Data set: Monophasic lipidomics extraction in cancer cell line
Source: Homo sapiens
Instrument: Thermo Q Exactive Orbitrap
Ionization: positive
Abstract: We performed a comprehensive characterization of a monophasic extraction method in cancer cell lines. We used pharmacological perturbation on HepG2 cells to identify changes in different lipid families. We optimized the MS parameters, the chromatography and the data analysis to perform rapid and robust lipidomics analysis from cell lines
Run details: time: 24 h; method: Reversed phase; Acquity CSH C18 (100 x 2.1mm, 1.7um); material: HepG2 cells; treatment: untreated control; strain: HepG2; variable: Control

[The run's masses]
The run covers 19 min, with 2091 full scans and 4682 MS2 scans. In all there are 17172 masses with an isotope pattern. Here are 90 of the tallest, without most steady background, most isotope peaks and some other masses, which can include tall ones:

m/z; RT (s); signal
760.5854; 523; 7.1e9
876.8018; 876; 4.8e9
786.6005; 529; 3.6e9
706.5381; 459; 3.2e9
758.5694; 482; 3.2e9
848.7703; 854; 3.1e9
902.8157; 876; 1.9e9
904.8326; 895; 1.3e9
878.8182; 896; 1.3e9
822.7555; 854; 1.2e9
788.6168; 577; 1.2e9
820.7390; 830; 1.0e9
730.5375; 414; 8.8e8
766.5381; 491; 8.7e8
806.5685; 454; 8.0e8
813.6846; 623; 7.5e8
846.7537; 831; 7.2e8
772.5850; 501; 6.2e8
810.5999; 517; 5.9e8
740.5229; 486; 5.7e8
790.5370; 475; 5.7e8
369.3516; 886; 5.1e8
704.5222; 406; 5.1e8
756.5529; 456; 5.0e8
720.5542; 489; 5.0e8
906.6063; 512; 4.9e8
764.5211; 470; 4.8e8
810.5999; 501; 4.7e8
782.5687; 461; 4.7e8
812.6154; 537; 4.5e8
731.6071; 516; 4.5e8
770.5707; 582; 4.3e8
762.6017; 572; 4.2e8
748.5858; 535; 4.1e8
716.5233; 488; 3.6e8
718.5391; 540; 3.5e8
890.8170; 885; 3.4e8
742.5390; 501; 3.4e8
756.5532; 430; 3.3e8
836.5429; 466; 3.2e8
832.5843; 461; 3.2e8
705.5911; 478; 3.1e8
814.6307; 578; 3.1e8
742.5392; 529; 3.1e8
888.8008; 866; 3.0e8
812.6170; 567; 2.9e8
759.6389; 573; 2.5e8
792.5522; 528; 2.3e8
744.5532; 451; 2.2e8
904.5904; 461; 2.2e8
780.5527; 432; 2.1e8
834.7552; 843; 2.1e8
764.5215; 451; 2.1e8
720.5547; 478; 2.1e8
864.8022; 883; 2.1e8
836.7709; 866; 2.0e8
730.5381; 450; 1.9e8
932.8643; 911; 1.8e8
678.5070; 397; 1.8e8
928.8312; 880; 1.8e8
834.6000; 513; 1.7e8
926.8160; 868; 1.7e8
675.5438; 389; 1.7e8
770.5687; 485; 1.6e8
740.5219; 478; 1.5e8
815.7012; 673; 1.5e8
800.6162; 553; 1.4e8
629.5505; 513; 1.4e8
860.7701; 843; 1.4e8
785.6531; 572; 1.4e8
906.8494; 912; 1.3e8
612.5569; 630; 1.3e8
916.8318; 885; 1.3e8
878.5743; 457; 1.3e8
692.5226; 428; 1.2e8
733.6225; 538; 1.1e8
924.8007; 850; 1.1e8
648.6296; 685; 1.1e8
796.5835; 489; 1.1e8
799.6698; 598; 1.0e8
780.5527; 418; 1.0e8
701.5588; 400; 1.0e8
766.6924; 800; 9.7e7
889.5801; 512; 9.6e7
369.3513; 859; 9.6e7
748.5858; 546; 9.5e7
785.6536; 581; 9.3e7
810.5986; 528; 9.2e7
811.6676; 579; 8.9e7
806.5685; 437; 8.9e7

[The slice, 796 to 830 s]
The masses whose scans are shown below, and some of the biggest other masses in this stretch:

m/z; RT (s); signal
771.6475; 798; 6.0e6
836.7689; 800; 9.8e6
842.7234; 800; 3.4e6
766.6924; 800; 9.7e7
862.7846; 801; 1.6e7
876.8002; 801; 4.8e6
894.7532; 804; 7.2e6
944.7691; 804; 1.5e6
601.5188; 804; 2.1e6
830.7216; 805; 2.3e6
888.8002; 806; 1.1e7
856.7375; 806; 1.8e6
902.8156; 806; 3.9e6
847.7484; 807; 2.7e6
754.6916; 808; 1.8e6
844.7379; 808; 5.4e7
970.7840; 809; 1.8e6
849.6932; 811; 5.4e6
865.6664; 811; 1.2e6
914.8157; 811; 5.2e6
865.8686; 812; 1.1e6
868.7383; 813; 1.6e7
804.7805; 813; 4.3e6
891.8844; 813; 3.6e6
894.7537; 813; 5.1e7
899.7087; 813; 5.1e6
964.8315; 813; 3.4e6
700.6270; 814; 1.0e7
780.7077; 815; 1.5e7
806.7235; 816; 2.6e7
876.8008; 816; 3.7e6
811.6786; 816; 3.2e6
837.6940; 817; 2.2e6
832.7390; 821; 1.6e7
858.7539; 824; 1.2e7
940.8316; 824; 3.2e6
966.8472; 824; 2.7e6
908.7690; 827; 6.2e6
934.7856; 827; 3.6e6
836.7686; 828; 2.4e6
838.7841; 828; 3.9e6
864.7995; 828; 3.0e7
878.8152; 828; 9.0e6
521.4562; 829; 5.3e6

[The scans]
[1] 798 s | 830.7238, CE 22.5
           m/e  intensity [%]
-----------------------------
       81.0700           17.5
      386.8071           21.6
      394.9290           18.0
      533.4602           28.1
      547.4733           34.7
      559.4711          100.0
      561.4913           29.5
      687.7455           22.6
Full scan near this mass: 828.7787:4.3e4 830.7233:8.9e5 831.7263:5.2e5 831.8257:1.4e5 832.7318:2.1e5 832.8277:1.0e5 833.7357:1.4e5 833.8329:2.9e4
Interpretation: C52H96NO6+; most likely C52H92O6 as [M+NH4]+. No structure assigned. Confidence 0.98.
Annotated peaks:
- 81.0700 = C6H9+
- 547.4733 = C35H63O4+
- 559.4711 = C36H63O4+

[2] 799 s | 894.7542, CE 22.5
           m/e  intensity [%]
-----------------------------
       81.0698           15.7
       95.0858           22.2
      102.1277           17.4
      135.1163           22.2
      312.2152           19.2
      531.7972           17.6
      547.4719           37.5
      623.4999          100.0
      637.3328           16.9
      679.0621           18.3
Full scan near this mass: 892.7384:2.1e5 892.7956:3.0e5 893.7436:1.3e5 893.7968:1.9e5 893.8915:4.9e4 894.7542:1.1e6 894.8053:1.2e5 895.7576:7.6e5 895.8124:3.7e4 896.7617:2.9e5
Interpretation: The ion is C57H100NO6+. Confidence 0.98. Class: Glycerolipids.
Annotated peaks:
- 81.0698 = C6H9+
- 95.0858 = C7H11+
- 135.1163 = C10H15+
- 312.2152 = C17H30NO4+
- 547.4719 = C35H63O4+
- 623.4999 = C41H67O4+

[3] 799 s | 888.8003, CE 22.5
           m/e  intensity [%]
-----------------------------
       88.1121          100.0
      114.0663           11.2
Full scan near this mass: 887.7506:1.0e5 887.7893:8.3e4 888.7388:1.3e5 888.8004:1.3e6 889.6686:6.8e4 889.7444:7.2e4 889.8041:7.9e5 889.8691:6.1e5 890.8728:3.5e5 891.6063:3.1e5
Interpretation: Best ion formula, uncertain: C56H106NO6+. Confidence 0.73.

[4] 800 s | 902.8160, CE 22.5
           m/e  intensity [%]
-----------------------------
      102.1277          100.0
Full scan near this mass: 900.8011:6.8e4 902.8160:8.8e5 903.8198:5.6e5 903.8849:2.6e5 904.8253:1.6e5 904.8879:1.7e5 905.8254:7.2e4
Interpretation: The ion is C57H108NO6+. Confidence 0.99. Class: Glycerolipids.

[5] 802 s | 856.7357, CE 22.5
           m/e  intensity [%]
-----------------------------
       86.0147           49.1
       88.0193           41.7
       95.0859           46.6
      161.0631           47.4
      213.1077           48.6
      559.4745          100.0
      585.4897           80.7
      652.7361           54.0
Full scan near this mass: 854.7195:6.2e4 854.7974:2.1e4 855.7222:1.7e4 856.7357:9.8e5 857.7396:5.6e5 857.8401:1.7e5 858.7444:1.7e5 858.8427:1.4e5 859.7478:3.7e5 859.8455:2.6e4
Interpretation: Best ion formula, uncertain: C54H98NO6+.
Annotated peaks:
- 95.0859 = C7H11+
- 559.4745 = C36H63O4+
- 585.4897 = C38H65O4+

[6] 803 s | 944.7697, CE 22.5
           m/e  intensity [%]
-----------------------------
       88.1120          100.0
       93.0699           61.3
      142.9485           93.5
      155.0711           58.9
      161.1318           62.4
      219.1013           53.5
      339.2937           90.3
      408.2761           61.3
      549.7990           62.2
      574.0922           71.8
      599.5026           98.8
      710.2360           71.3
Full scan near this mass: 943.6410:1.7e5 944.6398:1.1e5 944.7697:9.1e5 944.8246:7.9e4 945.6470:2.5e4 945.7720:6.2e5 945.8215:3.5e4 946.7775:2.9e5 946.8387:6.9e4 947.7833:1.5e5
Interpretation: The ion is C61H102NO6+. Confidence 0.99. Class: Glycerolipids.
Annotated peaks:
- 93.0699 = C7H9+
- 155.0711 = C8H11O3+
- 161.1318 = C12H17+
- 219.1013 = C13H15O3+
- 339.2937 = C24H37N+•
- 408.2761 = C23H38NO5+
- 599.5026 = C39H67O4+

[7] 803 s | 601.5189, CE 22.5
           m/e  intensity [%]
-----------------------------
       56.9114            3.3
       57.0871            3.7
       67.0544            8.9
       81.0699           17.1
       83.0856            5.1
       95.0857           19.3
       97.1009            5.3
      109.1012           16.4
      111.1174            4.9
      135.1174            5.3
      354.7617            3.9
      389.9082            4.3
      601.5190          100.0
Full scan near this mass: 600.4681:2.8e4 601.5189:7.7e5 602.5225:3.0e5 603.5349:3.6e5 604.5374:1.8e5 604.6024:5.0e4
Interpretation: Best ion formula, uncertain: C39H69O4+.
Annotated peaks:
- 67.0544 = C5H7+
- 81.0699 = C6H9+
- 83.0856 = C6H11+
- 95.0857 = C7H11+
- 97.1009 = C7H13+
- 109.1012 = C8H13+
- 111.1174 = C8H15+
- 135.1174 = C10H15+
- 601.5190 = C39H69O4+ precursor

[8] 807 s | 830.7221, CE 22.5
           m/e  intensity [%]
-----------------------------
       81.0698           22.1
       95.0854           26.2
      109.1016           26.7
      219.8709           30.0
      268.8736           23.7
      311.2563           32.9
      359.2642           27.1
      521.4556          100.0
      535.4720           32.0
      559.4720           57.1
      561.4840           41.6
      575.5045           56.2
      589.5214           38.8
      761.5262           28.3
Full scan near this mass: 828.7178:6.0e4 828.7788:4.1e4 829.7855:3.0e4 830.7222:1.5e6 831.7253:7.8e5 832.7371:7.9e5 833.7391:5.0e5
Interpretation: Best ion formula, uncertain: C52H96NO6+.
Annotated peaks:
- 81.0698 = C6H9+
- 95.0854 = C7H11+
- 109.1016 = C8H13+
- 311.2563 = C19H35O3+
- 521.4556 = C33H61O4+
- 535.4720 = C34H63O4+
- 559.4720 = C36H63O4+
- 575.5045 = C37H67O4+
- 589.5214 = C38H69O4+

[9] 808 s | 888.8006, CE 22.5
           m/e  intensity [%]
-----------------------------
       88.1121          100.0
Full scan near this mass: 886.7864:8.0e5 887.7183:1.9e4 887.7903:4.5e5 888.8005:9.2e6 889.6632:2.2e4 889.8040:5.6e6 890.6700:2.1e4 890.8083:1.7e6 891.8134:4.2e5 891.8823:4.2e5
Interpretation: Best ion formula, uncertain: C56H106NO6+. Confidence 0.73.
Annotated peaks:
- 88.1121 = C5H14N+

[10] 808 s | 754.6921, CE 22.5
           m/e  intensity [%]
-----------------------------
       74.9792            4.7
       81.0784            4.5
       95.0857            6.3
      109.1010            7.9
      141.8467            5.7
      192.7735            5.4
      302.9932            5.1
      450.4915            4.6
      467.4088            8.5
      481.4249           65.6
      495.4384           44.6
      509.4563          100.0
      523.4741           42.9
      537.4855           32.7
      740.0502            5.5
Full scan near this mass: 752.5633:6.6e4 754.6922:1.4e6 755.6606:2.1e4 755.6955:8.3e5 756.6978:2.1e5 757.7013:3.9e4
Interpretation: triacylglycerol; TG 43:0; C46H88O6; [M+NH4]+.
Annotated peaks:
- 95.0857 = C7H11+
- 109.1010 = C8H13+
- 467.4088 = C29H55O4+
- 481.4249 = C30H57O4+
- 495.4384 = C31H59O4+
- 509.4563 = C32H61O4+
- 523.4741 = C33H63O4+
- 537.4855 = C34H65O4+

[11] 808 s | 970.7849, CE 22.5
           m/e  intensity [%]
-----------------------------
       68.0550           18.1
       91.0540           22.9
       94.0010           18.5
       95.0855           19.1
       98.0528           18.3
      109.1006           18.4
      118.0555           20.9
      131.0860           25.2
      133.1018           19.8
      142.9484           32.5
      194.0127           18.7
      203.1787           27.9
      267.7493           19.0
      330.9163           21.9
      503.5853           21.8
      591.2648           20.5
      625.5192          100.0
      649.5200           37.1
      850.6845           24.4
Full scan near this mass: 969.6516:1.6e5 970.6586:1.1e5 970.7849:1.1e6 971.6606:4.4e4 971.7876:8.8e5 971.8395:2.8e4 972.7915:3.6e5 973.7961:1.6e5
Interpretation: Best ion formula, uncertain: C63H104NO6+.
Annotated peaks:
- 91.0540 = C7H7+
- 95.0855 = C7H11+
- 109.1006 = C8H13+
- 131.0860 = C10H11+
- 133.1018 = C10H13+
- 203.1787 = C15H23+
- 625.5192 = C41H69O4+
- 649.5200 = C43H69O4+
- 850.6845 = C58H90O4+•

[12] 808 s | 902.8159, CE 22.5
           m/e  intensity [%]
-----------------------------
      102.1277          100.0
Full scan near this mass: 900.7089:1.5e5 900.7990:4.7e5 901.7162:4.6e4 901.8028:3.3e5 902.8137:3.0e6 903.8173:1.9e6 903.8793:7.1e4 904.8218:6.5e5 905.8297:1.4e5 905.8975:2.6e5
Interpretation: The ion is C57H108NO6+. Confidence 0.98.

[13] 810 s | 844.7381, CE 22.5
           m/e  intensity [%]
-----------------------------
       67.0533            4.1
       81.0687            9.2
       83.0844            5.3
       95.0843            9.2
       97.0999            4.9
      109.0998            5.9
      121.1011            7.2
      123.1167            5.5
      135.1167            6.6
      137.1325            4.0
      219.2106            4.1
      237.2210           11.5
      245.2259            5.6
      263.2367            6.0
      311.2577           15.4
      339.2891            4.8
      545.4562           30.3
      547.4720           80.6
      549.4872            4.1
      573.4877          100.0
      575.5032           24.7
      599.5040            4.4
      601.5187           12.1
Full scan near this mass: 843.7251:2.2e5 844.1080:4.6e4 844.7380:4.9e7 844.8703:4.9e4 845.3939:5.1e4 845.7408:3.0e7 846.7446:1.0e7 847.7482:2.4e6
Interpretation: triacylglycerol; TG 50:4; C53H94O6; [M+NH4]+. Only the total of carbons and double bonds is known.
Annotated peaks:
- 67.0533 = C5H7+
- 121.1011 = C9H13+
- 123.1167 = C9H15+
- 135.1167 = C10H15+
- 137.1325 = C10H17+
- 219.2106 = C16H27+
- 237.2210 = C16H29O+
- 245.2259 = C18H29+
- 263.2367 = C18H31O+
- 311.2577 = C19H35O3+
- 339.2891 = C21H39O3+
- 545.4562 = C35H61O4+
- 547.4720 = C35H63O4+
- 549.4872 = C35H65O4+
- 573.4877 = C37H65O4+
- 575.5032 = C37H67O4+
- 599.5040 = C39H67O4+
- 601.5187 = C39H69O4+

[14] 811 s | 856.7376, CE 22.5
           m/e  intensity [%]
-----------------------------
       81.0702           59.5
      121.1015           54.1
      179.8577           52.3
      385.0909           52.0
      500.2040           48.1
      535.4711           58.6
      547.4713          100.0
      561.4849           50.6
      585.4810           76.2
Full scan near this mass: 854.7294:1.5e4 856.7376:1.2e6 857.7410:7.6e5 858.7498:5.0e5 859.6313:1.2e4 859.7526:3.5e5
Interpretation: C54H98NO6+; most likely C54H94O6 as [M+NH4]+. No structure assigned. Confidence 0.93. Class: Glycerolipids.
Annotated peaks:
- 81.0702 = C6H9+
- 121.1015 = C9H13+
- 535.4711 = C34H63O4+
- 547.4713 = C35H63O4+
- 561.4849 = C36H65O4+

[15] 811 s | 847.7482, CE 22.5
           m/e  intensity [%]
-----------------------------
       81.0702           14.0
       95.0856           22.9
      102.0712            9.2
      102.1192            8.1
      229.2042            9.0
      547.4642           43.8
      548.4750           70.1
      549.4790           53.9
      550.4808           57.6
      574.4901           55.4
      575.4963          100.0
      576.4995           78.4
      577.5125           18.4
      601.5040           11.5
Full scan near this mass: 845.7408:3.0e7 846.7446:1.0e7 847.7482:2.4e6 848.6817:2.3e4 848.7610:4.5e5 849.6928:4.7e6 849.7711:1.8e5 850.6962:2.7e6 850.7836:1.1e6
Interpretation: The ion is C52H99N2O6+. Another ion of the same compound would help confirm this. Confidence 0.96.
Annotated peaks:
- 81.0702 = C6H9+
- 95.0856 = C7H11+
- 550.4808 = C34H64NO4+
- 575.4963 = C32H67N2O6+
- 576.4995 = C36H66NO4+
- 577.5125 = C32H69N2O6+
- 601.5040 = C38H67NO4+•

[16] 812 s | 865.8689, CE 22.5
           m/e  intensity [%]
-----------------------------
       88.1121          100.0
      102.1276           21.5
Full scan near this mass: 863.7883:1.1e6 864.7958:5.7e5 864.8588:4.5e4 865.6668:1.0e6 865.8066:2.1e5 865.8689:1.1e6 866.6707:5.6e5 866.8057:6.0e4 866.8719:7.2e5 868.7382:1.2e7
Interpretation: Small ions: 102.1276 C6H16N+, 88.1121 C5H14N+. The spectrum may be mixed.

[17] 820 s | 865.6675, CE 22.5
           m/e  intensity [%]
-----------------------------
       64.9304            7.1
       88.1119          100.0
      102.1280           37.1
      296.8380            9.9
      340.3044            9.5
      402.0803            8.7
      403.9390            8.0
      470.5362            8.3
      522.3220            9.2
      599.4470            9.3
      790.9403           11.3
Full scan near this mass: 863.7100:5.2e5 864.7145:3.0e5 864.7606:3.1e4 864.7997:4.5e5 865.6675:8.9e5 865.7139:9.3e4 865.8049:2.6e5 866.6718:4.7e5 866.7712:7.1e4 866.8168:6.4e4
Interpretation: Elutes with scan 13, and together they fit one molecule, C53H94O6, as [M+NH4]+ there and [M+K]+ here. So this ion is probably C53H94KO6+.

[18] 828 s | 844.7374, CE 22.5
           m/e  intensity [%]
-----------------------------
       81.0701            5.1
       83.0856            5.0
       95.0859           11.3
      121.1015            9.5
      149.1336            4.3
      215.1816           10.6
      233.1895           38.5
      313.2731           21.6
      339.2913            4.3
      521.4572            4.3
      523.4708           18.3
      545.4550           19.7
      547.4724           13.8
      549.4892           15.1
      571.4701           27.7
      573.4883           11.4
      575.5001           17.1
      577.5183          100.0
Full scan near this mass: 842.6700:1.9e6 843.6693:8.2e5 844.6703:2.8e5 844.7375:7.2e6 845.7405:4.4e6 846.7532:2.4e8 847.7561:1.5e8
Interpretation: [M+NH4]+ of TG 50:4, C53H94O6 (rule-based lipid annotation).
Annotated peaks:
- 81.0701 = C6H9+
- 83.0856 = C6H11+
- 95.0859 = C7H11+
- 121.1015 = C9H13+
- 233.1895 = C16H25O+
- 313.2731 = C19H37O3+
- 521.4572 = C33H61O4+
- 523.4708 = C33H63O4+
- 545.4550 = C35H61O4+
- 547.4724 = C35H63O4+
- 549.4892 = C35H65O4+
- 571.4701 = C37H63O4+
- 573.4883 = C37H65O4+
- 575.5001 = C37H67O4+
- 577.5183 = C37H69O4+

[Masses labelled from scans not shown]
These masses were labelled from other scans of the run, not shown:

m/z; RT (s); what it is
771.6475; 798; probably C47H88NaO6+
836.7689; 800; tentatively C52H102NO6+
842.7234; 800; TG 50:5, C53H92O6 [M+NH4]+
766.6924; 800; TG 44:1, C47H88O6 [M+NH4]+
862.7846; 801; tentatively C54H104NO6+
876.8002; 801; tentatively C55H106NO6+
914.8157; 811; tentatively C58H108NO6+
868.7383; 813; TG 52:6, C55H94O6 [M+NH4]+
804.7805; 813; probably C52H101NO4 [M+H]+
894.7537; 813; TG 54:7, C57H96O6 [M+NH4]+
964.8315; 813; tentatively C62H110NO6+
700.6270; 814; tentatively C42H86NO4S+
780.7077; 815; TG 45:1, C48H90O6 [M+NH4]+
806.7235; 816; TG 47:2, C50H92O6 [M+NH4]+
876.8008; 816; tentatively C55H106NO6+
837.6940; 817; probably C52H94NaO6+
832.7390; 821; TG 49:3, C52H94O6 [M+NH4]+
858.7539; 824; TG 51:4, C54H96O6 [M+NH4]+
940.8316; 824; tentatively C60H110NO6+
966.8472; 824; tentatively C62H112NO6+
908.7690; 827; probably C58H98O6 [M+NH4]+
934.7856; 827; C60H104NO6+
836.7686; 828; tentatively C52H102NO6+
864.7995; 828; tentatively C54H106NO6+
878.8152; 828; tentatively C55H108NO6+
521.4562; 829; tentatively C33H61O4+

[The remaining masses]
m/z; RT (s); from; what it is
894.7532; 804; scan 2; C57H100NO6+
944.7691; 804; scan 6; C61H102NO6+
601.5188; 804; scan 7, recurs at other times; tentatively C39H69O4+ (perhaps background, or a peak's tail)
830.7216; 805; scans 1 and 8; probably C52H92O6 [M+NH4]+
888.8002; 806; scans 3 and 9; tentatively C56H106NO6+
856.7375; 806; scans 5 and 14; probably C54H94O6 [M+NH4]+
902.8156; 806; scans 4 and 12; C57H108NO6+
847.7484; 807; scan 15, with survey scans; probably an isotope peak of 844.7379, and not the ion that its scan alone suggests
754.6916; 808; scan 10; TG 43:0, C46H88O6 [M+NH4]+
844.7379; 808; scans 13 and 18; TG 50:4, C53H94O6 [M+NH4]+
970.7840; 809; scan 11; tentatively C63H104NO6+
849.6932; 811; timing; probably [M+Na]+ of the molecule that gives 844.7379 (TG 50:4)
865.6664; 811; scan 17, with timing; probably [M+K]+ of the molecule that gives 844.7379 (TG 50:4)
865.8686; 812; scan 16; no label
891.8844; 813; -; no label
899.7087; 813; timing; probably [M+Na]+ of the molecule that gives 894.7537 (TG 54:7)
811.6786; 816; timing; probably [M+Na]+ of the molecule that gives 806.7235 (TG 47:2)
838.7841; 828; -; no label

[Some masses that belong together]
- At 808 s, 3 masses probably come from one molecule, TG 50:4 (C53H94O6): 844.7379 [M+NH4]+, 849.6932 [M+Na]+ and 865.6664 [M+K]+.
- At 813 s, 2 masses probably come from one molecule, TG 54:7 (C57H96O6): 894.7537 [M+NH4]+ and 899.7087 [M+Na]+.
- At 816 s, 2 masses probably come from one molecule, TG 47:2 (C50H92O6): 806.7235 [M+NH4]+ and 811.6786 [M+Na]+.